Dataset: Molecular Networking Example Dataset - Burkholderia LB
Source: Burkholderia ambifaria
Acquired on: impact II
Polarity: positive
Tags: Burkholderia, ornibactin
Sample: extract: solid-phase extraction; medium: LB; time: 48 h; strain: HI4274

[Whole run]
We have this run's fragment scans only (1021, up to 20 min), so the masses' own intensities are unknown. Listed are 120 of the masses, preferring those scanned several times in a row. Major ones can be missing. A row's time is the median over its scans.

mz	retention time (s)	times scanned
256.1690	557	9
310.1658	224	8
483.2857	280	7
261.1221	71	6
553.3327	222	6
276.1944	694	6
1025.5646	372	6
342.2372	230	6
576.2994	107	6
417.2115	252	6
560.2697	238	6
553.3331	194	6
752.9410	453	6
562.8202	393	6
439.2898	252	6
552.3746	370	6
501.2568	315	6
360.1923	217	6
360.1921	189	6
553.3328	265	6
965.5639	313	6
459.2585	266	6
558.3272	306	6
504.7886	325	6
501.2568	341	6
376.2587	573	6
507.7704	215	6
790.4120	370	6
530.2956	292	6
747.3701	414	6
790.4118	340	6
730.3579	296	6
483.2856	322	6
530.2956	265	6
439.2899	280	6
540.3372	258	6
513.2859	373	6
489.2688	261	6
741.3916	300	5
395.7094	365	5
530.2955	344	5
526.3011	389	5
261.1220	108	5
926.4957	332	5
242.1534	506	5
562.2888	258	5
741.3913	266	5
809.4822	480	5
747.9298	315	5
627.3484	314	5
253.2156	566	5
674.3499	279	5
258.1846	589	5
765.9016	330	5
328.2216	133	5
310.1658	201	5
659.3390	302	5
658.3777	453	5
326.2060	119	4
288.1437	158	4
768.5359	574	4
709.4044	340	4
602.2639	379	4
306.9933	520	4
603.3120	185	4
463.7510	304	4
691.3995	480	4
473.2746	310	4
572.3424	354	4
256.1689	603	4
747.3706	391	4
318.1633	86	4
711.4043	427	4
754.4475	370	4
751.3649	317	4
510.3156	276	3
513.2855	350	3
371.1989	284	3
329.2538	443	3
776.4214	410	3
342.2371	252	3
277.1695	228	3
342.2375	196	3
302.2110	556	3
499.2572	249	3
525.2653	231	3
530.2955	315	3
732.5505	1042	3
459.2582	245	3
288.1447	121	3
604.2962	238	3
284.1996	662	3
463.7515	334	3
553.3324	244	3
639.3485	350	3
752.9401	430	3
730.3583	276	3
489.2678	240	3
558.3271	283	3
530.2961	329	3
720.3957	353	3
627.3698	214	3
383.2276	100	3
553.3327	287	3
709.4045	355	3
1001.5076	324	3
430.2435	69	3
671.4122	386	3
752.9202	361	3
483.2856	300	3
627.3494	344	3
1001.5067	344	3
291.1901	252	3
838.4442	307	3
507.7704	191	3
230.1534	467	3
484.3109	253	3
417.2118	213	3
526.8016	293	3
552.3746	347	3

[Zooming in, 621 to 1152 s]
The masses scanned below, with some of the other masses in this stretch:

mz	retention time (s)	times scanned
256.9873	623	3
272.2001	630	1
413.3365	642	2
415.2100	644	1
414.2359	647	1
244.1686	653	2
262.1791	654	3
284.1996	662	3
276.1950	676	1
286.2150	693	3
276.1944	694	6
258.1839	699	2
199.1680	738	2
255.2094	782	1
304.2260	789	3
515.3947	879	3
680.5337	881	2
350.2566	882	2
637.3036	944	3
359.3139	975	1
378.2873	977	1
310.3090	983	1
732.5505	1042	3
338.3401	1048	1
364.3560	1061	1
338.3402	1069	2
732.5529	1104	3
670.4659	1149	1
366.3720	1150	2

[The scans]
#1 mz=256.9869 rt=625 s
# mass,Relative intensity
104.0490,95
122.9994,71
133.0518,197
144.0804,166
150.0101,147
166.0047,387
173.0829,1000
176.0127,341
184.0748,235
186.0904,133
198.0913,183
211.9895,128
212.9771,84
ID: No formula scored well. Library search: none.

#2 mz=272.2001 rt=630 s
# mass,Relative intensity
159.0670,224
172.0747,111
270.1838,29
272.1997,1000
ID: [M+H]+ of C18H25NO; a weak lead is 2-Nonylquinolin-4(1h)-One, CCCCCCCCCc1cc(=O)c2ccccc2[nH]1 or something close to it. Confidence 0.64. Class: Quinolines and derivatives.
Chance of each structure for C18H25NO [M+H]+: 38% 2-Nonylquinolin-4(1h)-One, CCCCCCCCCc1cc(=O)c2ccccc2[nH]1; 5% 2-nonylquinolin-8-ol, CCCCCCCCCc1ccc2cccc(O)c2n1; 57% none of these
Assigned peaks: m/z 172.0747 C11H10NO+; m/z 272.1997 C18H26NO+ precursor

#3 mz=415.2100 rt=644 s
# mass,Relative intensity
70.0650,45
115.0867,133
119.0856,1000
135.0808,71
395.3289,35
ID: [M+H]+ of C24H30O6; a weak lead is Dimethyldibenzylidene sorbitol, Cc1ccc(C2OC3COC(c4ccc(C)c(C)c4)OC3C(C(O)CO)O2)cc1C or something close to it. Confidence 0.53.
Chance of each structure for C24H30O6 [M+H]+: 49% Dimethyldibenzylidene sorbitol, Cc1ccc(C2OC3COC(c4ccc(C)c(C)c4)OC3C(C(O)CO)O2)cc1C; 51% none of these
Assigned peaks: m/z 119.0856 C9H11+; m/z 135.0808 C9H11O+

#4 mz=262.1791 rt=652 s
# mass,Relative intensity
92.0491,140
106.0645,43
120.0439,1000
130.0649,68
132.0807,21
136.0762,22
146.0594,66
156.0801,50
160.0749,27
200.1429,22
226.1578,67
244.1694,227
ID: Ion formula C16H24NO2+; adduct and structure open. Confidence 0.99.
Assigned peaks: m/z 92.0491 C6H6N+; m/z 106.0645 C7H8N+; m/z 120.0439 C7H6NO+; m/z 130.0649 C9H8N+; m/z 146.0594 C9H8NO+; m/z 226.1578 C16H20N+ loss of 2 H2O; m/z 244.1694 C16H22NO+ loss of H2O

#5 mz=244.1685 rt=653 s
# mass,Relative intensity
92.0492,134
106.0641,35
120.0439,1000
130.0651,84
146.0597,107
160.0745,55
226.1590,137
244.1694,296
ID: Ion formula C16H22NO+; adduct and structure open. Confidence 1.00.
Assigned peaks: m/z 92.0492 C6H6N+; m/z 120.0439 C7H6NO+; m/z 130.0651 C9H8N+; m/z 146.0597 C9H8NO+ loss of C7H14; m/z 160.0745 C10H10NO+ loss of C6H12; m/z 226.1590 C16H20N+ loss of H2O; m/z 244.1694 C16H22NO+ precursor

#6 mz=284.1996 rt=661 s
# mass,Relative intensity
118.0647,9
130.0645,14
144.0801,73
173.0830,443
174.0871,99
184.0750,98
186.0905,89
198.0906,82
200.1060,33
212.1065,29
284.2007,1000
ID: [M+H]+ of C19H25NO; best candidate, uncertain: 3-methyl-2-[(E)-non-2-enyl]-1H-quinolin-4-one, CCCCCCC=CCc1[nH]c2ccccc2c(=O)c1C. Confidence 0.62. Class: Quinolines and derivatives.
Chance of each structure for C19H25NO [M+H]+: 62% 3-methyl-2-[(E)-non-2-enyl]-1H-quinolin-4-one, CCCCCCC=CCc1[nH]c2ccccc2c(=O)c1C; 6% 2-methyl-3-[(Z)-non-2-enyl]-1H-quinolin-4-one, CCCCCCC=CCc1c(C)[nH]c2ccccc2c1=O; 32% none of these
Assigned peaks: m/z 144.0801 C10H10N+; m/z 184.0750 C12H10NO+; m/z 186.0905 C12H12NO+ loss of C7H14; m/z 198.0906 C13H12NO+ loss of C6H14; m/z 200.1060 C13H14NO+ loss of C6H12; m/z 212.1065 C14H14NO+ loss of C5H12; m/z 284.2007 C19H26NO+ precursor

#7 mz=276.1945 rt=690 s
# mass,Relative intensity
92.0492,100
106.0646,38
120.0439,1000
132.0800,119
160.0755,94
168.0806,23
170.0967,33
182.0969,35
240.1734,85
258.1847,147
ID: C17H26NO2+; most likely C17H25NO2 as [M+H]+. No structure assigned. Confidence 0.95.
Assigned peaks: m/z 92.0492 C6H6N+; m/z 120.0439 C7H6NO+; m/z 132.0800 C9H10N+; m/z 160.0755 C10H10NO+; m/z 240.1734 C17H22N+ loss of 2 H2O; m/z 258.1847 C17H24NO+ loss of H2O

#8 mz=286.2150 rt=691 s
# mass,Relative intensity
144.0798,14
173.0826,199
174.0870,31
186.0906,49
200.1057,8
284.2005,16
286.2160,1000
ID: Likely HMNQ, CCCCCCCCCc1[nH]c2ccccc2c(=O)c1C (C19H27NO, [M+H]+). Confidence 0.81. Class: Quinolines and derivatives.
Chance of each structure for C19H27NO [M+H]+: 81% HMNQ, CCCCCCCCCc1[nH]c2ccccc2c(=O)c1C; 19% none of these
Assigned peaks: m/z 144.0798 C10H10N+; m/z 186.0906 C12H12NO+ from *CCc1[nH]c2ccccc2c(=O)c1C; m/z 286.2160 C19H28NO+ precursor

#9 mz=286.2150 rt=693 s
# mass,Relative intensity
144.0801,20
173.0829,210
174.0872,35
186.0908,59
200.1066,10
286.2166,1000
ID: Likely HMNQ, CCCCCCCCCc1[nH]c2ccccc2c(=O)c1C (C19H27NO, [M+H]+). Confidence 0.80. Class: Quinolines and derivatives.
Chance of each structure for C19H27NO [M+H]+: 80% HMNQ, CCCCCCCCCc1[nH]c2ccccc2c(=O)c1C; 20% none of these
Assigned peaks: m/z 144.0801 C10H10N+; m/z 186.0908 C12H12NO+ from *CCc1[nH]c2ccccc2c(=O)c1C; m/z 200.1066 C13H14NO+ from *CCCc1[nH]c2ccccc2c(=O)c1C; m/z 286.2166 C19H28NO+ precursor

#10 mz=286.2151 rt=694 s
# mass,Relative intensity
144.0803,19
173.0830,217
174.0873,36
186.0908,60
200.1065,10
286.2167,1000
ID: Likely HMNQ, CCCCCCCCCc1[nH]c2ccccc2c(=O)c1C (C19H27NO, [M+H]+). Confidence 0.80. Class: Quinolines and derivatives.
Chance of each structure for C19H27NO [M+H]+: 80% HMNQ, CCCCCCCCCc1[nH]c2ccccc2c(=O)c1C; 20% none of these
Assigned peaks: m/z 144.0803 C10H10N+; m/z 186.0908 C12H12NO+ from *CCc1[nH]c2ccccc2c(=O)c1C; m/z 200.1065 C13H14NO+ from *CCCc1[nH]c2ccccc2c(=O)c1C; m/z 286.2167 C19H28NO+ precursor

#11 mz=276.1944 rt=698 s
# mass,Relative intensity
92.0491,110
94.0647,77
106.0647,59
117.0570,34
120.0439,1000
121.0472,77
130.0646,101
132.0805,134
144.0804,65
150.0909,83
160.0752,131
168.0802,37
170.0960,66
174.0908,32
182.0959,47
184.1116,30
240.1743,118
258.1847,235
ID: C17H26NO2+; most likely C17H25NO2 as [M+H]+. No structure assigned. Confidence 0.97.
Assigned peaks: m/z 92.0491 C6H6N+; m/z 94.0647 C6H8N+; m/z 106.0647 C7H8N+; m/z 120.0439 C7H6NO+; m/z 130.0646 C9H8N+; m/z 132.0805 C9H10N+; m/z 144.0804 C10H10N+; m/z 150.0909 C9H12NO+; m/z 160.0752 C10H10NO+; m/z 240.1743 C17H22N+ loss of 2 H2O; m/z 258.1847 C17H24NO+ loss of H2O

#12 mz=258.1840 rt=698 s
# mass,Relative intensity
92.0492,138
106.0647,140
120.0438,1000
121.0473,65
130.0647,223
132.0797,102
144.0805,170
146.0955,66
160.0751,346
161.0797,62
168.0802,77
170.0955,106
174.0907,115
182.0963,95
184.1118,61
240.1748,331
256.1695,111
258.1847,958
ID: Comes out with scan 7, and together they fit one molecule, C17H25NO2, as [M+H]+ there and [M+H-H2O]+ here. The ion is then C17H24NO+.
Assigned peaks: m/z 92.0492 C6H6N+; m/z 106.0647 C7H8N+; m/z 120.0438 C7H6NO+; m/z 130.0647 C9H8N+; m/z 132.0797 C9H10N+; m/z 144.0805 C10H10N+; m/z 146.0955 C10H12N+; m/z 160.0751 C10H10NO+ loss of C7H14; m/z 170.0955 C12H12N+ loss of C5H12O; m/z 174.0907 C11H12NO+ loss of C6H12; m/z 184.1118 C13H14N+ loss of C4H10O; m/z 240.1748 C17H22N+ loss of H2O; m/z 258.1847 C17H24NO+ precursor

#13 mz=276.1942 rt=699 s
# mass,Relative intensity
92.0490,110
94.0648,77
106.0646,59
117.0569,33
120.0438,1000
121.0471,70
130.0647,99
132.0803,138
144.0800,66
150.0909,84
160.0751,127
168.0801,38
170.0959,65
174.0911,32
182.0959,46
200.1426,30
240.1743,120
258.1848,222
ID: C17H26NO2+; most likely C17H25NO2 as [M+H]+. No structure assigned. Confidence 0.97.
Assigned peaks: m/z 92.0490 C6H6N+; m/z 94.0648 C6H8N+; m/z 106.0646 C7H8N+; m/z 120.0438 C7H6NO+; m/z 130.0647 C9H8N+; m/z 132.0803 C9H10N+; m/z 144.0800 C10H10N+; m/z 150.0909 C9H12NO+; m/z 160.0751 C10H10NO+; m/z 240.1743 C17H22N+ loss of 2 H2O; m/z 258.1848 C17H24NO+ loss of H2O

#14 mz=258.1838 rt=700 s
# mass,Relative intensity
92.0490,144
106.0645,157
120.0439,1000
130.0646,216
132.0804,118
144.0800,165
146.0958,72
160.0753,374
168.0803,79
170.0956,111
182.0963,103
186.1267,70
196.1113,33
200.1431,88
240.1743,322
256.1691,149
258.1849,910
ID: Elutes with scan 7, and the two masses fit one molecule, C17H25NO2, as [M+H]+ there and [M+H-H2O]+ here. So this ion is probably C17H24NO+.
Assigned peaks: m/z 92.0490 C6H6N+; m/z 106.0645 C7H8N+; m/z 120.0439 C7H6NO+; m/z 130.0646 C9H8N+; m/z 132.0804 C9H10N+; m/z 144.0800 C10H10N+; m/z 146.0958 C10H12N+; m/z 160.0753 C10H10NO+ loss of C7H14; m/z 170.0956 C12H12N+ loss of C5H12O; m/z 186.1267 C13H16N+ loss of C4H8O; m/z 200.1431 C14H18N+ loss of C3H6O; m/z 240.1743 C17H22N+ loss of H2O; m/z 258.1849 C17H24NO+ precursor

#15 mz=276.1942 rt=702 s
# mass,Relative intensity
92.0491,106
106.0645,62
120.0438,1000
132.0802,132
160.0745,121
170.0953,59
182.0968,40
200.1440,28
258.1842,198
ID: C17H26NO2+; most likely C17H25NO2 as [M+H]+. No structure assigned. Confidence 0.94.
Assigned peaks: m/z 92.0491 C6H6N+; m/z 106.0645 C7H8N+; m/z 120.0438 C7H6NO+; m/z 132.0802 C9H10N+; m/z 160.0745 C10H10NO+; m/z 258.1842 C17H24NO+ loss of H2O

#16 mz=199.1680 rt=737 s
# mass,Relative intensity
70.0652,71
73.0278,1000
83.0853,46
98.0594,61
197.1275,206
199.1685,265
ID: Likely the lipid FA 12:1 (C12H22O2, [M+H]+). Confidence 0.85.
Assigned peaks: m/z 73.0278 C3H5O2+; m/z 83.0853 C6H11+; m/z 199.1685 C12H23O2+ precursor

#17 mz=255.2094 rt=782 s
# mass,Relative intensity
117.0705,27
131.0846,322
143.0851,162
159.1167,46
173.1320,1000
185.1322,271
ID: Ion formula C19H27+; adduct and structure open. Confidence 0.99.
Assigned peaks: m/z 131.0846 C10H11+; m/z 143.0851 C11H11+; m/z 159.1167 C12H15+ loss of C7H12; m/z 173.1320 C13H17+ loss of C6H10; m/z 185.1322 C14H17+ loss of C5H10

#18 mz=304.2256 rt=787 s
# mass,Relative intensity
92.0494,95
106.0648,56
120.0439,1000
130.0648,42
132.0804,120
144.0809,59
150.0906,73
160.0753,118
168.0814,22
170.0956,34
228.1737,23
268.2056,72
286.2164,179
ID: Ion formula C19H30NO2+; adduct and structure open. Confidence 1.00. Class: Organooxygen compounds.
Assigned peaks: m/z 92.0494 C6H6N+; m/z 106.0648 C7H8N+; m/z 120.0439 C7H6NO+; m/z 130.0648 C9H8N+; m/z 132.0804 C9H10N+; m/z 144.0809 C10H10N+; m/z 150.0906 C9H12NO+; m/z 160.0753 C10H10NO+; m/z 268.2056 C19H26N+ loss of 2 H2O; m/z 286.2164 C19H28NO+ loss of H2O

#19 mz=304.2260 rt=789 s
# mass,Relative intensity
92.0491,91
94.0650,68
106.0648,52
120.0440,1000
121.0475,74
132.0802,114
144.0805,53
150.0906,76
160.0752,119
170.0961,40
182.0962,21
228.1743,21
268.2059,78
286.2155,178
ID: Ion formula C19H30NO2+; adduct and structure open. Confidence 1.00. Class: Organooxygen compounds.
Assigned peaks: m/z 92.0491 C6H6N+; m/z 94.0650 C6H8N+; m/z 106.0648 C7H8N+; m/z 120.0440 C7H6NO+; m/z 132.0802 C9H10N+; m/z 144.0805 C10H10N+; m/z 150.0906 C9H12NO+; m/z 160.0752 C10H10NO+; m/z 268.2059 C19H26N+ loss of 2 H2O; m/z 286.2155 C19H28NO+ loss of H2O

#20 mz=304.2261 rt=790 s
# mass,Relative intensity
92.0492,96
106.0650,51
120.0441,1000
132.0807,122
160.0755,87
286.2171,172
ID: Ion formula C19H30NO2+; adduct and structure open. Confidence 1.00.
Assigned peaks: m/z 92.0492 C6H6N+; m/z 106.0650 C7H8N+; m/z 120.0441 C7H6NO+; m/z 132.0807 C9H10N+; m/z 160.0755 C10H10NO+; m/z 286.2171 C19H28NO+ loss of H2O

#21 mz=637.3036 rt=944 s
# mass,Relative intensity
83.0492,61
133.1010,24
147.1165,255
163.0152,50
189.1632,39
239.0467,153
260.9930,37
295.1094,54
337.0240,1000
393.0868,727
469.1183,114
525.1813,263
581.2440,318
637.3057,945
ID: [M+H]+ of C33H50O8P2; best candidate, uncertain: CC(C)(C)c1ccc(OP2(=O)OCC3(CO2)COP(=O)(Oc2ccc(C(C)(C)C)cc2C(C)(C)C)OC3)c(C(C)(C)C)c1. Confidence 0.64.
Chance of each structure for C33H50O8P2 [M+H]+: 64% CC(C)(C)c1ccc(OP2(=O)OCC3(CO2)COP(=O)(Oc2ccc(C(C)(C)C)cc2C(C)(C)C)OC3)c(C(C)(C)C)c1; 36% none of these
Assigned peaks: m/z 83.0492 C5H7O+; m/z 147.1165 C11H15+; m/z 163.0152 C5H8O4P+; m/z 393.0868 C15H23O8P2+; m/z 469.1183 C21H27O8P2+; m/z 525.1813 C25H35O8P2+; m/z 581.2440 C29H43O8P2+ loss of C4H8; m/z 637.3057 C33H51O8P2+ precursor

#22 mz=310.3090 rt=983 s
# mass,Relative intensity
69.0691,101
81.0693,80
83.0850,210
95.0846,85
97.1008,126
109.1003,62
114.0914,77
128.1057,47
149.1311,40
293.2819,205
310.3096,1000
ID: C20H40NO+; most likely C20H39NO as [M+H]+. No structure assigned. Confidence 0.84.
Assigned peaks: m/z 69.0691 C5H9+; m/z 81.0693 C6H9+; m/z 83.0850 C6H11+; m/z 95.0846 C7H11+; m/z 97.1008 C7H13+; m/z 109.1003 C8H13+; m/z 114.0914 C6H12NO+; m/z 128.1057 C7H14NO+; m/z 149.1311 C11H17+; m/z 293.2819 C20H37O+ loss of NH3; m/z 310.3096 C20H40NO+ precursor

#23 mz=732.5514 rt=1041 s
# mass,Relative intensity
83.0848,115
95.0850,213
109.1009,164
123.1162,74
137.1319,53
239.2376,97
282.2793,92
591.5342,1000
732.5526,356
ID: [M+H]+ of PE 35:1, C40H78NO8P (rule-based lipid annotation).
Assigned peaks: m/z 83.0848 C6H11+; m/z 95.0850 C7H11+; m/z 109.1009 C8H13+; m/z 123.1162 C9H15+; m/z 137.1319 C10H17+; m/z 239.2376 C16H31O+; m/z 282.2793 C18H36NO+; m/z 591.5342 C38H71O4+; m/z 732.5526 C40H79NO8P+ precursor

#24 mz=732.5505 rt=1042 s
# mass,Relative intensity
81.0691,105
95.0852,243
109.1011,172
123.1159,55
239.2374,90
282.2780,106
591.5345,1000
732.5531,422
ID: [M+H]+ of PE 35:1, C40H78NO8P (rule-based lipid annotation). Sum composition; the individual chains are not resolved.
Assigned peaks: m/z 81.0691 C6H9+; m/z 95.0852 C7H11+; m/z 109.1011 C8H13+; m/z 123.1159 C9H15+; m/z 239.2374 C16H31O+; m/z 282.2780 C18H36NO+; m/z 591.5345 C38H71O4+; m/z 732.5531 C40H79NO8P+ precursor

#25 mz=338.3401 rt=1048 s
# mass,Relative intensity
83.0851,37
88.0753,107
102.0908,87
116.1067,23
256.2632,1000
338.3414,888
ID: [M+H]+ of C22H43NO; probably N-cyclohexylhexadecanamide, CCCCCCCCCCCCCCCC(=O)NC1CCCCC1 or a near isomer. Confidence 0.74. Class: Fatty Acyls.
Assigned peaks: m/z 88.0753 C4H10NO+; m/z 102.0908 C5H12NO+; m/z 256.2632 C16H34NO+ loss of C6H10; m/z 338.3414 C22H44NO+ precursor

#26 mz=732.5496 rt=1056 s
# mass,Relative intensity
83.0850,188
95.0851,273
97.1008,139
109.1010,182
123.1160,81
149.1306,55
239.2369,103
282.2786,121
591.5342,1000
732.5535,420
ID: Level 3: PE 35:1 | C40H78NO8P | [M+H]+.
Assigned peaks: m/z 83.0850 C6H11+; m/z 95.0851 C7H11+; m/z 97.1008 C7H13+; m/z 109.1010 C8H13+; m/z 123.1160 C9H15+; m/z 149.1306 C11H17+; m/z 239.2369 C16H31O+; m/z 282.2786 C18H36NO+; m/z 591.5342 C38H71O4+; m/z 732.5535 C40H79NO8P+ precursor

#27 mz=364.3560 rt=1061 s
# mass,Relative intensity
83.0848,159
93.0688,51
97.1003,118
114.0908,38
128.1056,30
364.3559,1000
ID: C24H46NO+; most likely C24H45NO as [M+H]+. No structure assigned. Confidence 0.78.
Assigned peaks: m/z 83.0848 C6H11+; m/z 93.0688 C7H9+; m/z 97.1003 C7H13+; m/z 114.0908 C6H12NO+; m/z 128.1056 C7H14NO+; m/z 364.3559 C24H46NO+ precursor

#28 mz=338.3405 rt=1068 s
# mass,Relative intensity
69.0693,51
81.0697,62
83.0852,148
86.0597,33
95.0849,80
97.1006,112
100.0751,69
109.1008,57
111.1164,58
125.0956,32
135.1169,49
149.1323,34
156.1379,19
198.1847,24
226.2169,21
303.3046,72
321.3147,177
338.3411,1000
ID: C22H43NO, [M+H]+: FA 22:1 amide or an isomer (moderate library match). Class: fatty acid amide.
Assigned peaks: m/z 69.0693 C5H9+; m/z 81.0697 C6H9+; m/z 83.0852 C6H11+; m/z 95.0849 C7H11+; m/z 97.1006 C7H13+; m/z 100.0751 C5H10NO+; m/z 109.1008 C8H13+; m/z 111.1164 C8H15+; m/z 135.1169 C10H15+; m/z 149.1323 C11H17+; m/z 303.3046 C22H39+ loss of H2O + NH3; m/z 321.3147 C22H41O+ loss of NH3; m/z 338.3411 C22H44NO+ precursor

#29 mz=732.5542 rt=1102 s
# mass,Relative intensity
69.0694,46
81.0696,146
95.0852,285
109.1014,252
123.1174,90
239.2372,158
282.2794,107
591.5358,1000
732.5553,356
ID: Level 3: PE 35:1 | C40H78NO8P | [M+H]+.
Assigned peaks: m/z 69.0694 C5H9+; m/z 81.0696 C6H9+; m/z 95.0852 C7H11+; m/z 109.1014 C8H13+; m/z 123.1174 C9H15+; m/z 239.2372 C16H31O+; m/z 282.2794 C18H36NO+; m/z 591.5358 C38H71O4+; m/z 732.5553 C40H79NO8P+ precursor

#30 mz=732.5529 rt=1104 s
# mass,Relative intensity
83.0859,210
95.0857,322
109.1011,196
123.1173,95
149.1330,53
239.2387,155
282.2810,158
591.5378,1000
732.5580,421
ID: Lipid: PE 35:1 (C40H78NO8P, [M+H]+). Sum composition; the individual chains are not resolved.
Assigned peaks: m/z 83.0859 C6H11+; m/z 95.0857 C7H11+; m/z 109.1011 C8H13+; m/z 123.1173 C9H15+; m/z 149.1330 C11H17+; m/z 591.5378 C38H71O4+; m/z 732.5580 C40H79NO8P+ precursor

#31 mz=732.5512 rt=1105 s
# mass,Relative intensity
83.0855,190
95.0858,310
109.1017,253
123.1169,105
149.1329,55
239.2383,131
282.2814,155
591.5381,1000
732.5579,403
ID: [M+H]+ of PE 35:1, C40H78NO8P (rule-based lipid annotation).
Assigned peaks: m/z 83.0855 C6H11+; m/z 95.0858 C7H11+; m/z 109.1017 C8H13+; m/z 123.1169 C9H15+; m/z 149.1329 C11H17+; m/z 732.5579 C40H79NO8P+ precursor

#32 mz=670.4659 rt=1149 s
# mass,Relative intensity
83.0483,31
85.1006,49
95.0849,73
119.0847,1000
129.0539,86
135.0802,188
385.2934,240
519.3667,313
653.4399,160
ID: Tentative composition C40H64NO7+. Confidence 0.70.
Chance of each structure for C40H60O7 [M+NH4]+: 11% CCCCCCCCCCCCCCCC(=O)OCC(O)C1OC(c2ccc(C)c(C)c2)OC2COC(c3ccc(C)c(C)c3)OC21 (in silico); 3% CCCCCCCCCCCCCCCC(=O)OC(CO)C1OC(c2ccc(C)c(C)c2)OC2COC(c3ccc(C)c(C)c3)OC21 (in silico); 86% none of these
Assigned peaks: m/z 85.1006 C6H13+; m/z 95.0849 C7H11+; m/z 119.0847 C9H11+; m/z 129.0539 C6H9O3+; m/z 135.0802 C9H11O+; m/z 385.2934 C22H41O5+; m/z 519.3667 C31H51O6+; m/z 653.4399 C40H61O7+ loss of NH3

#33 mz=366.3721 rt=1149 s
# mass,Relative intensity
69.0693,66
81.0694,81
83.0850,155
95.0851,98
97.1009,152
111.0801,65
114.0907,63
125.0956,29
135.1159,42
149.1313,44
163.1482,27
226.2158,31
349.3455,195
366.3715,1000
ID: C24H48NO+; most likely C24H47NO as [M+H]+. No structure assigned. Confidence 0.91.
Assigned peaks: m/z 69.0693 C5H9+; m/z 81.0694 C6H9+; m/z 83.0850 C6H11+; m/z 95.0851 C7H11+; m/z 97.1009 C7H13+; m/z 111.0801 C7H11O+; m/z 114.0907 C6H12NO+; m/z 125.0956 C8H13O+; m/z 135.1159 C10H15+; m/z 149.1313 C11H17+; m/z 163.1482 C12H19+; m/z 226.2158 C14H28NO+; m/z 349.3455 C24H45O+ loss of NH3; m/z 366.3715 C24H48NO+ precursor

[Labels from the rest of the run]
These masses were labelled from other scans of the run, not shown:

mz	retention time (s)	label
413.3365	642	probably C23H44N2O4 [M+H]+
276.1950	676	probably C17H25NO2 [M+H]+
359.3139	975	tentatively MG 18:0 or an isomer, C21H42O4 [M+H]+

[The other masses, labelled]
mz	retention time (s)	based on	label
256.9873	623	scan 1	unknown
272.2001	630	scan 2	tentatively 2-Nonylquinolin-4(1h)-One or an isomer, C18H25NO [M+H]+
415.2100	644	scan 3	tentatively Dimethyldibenzylidene sorbitol or an isomer, C24H30O6 [M+H]+
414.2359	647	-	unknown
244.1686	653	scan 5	C16H22NO+
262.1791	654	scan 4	C16H24NO2+
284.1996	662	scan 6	tentatively 3-methyl-2-[(E)-non-2-enyl]-1H-quinolin-4-one, C19H25NO [M+H]+
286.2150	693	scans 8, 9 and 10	likely HMNQ, C19H27NO [M+H]+
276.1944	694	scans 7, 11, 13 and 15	probably C17H25NO2 [M+H]+
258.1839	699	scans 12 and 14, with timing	probably [M+H-H2O]+ of the molecule that gives 276.1944 (C17H25NO2)
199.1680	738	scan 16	likely FA 12:1, C12H22O2 [M+H]+
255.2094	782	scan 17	C19H27+
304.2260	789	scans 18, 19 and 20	C19H30NO2+
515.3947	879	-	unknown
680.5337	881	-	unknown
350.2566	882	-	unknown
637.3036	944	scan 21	tentatively CC(C)(C)c1ccc(OP2(=O)OCC3(CO2)COP(=O)(Oc2ccc(C(C)(C)C)cc2C(C)(C)C)OC3)c(C(C)(C)C)c1, C33H50O8P2 [M+H]+, usually a lab contaminant
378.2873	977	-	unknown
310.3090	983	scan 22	probably C20H39NO [M+H]+
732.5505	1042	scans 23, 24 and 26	PE 35:1, C40H78NO8P [M+H]+
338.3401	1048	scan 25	likely N-cyclohexylhexadecanamide or an isomer, C22H43NO [M+H]+, usually a lab contaminant
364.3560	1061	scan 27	probably C24H45NO [M+H]+
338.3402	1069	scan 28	tentatively FA 22:1 amide or an isomer, C22H43NO [M+H]+, usually a lab contaminant
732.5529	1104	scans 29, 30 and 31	PE 35:1, C40H78NO8P [M+H]+
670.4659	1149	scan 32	tentatively C40H64NO7+
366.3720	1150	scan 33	probably C24H47NO [M+H]+

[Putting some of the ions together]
- At 694 s, 2 masses probably come from one molecule, C17H25NO2: 276.1944 [M+H]+ and 258.1839 [M+H-H2O]+.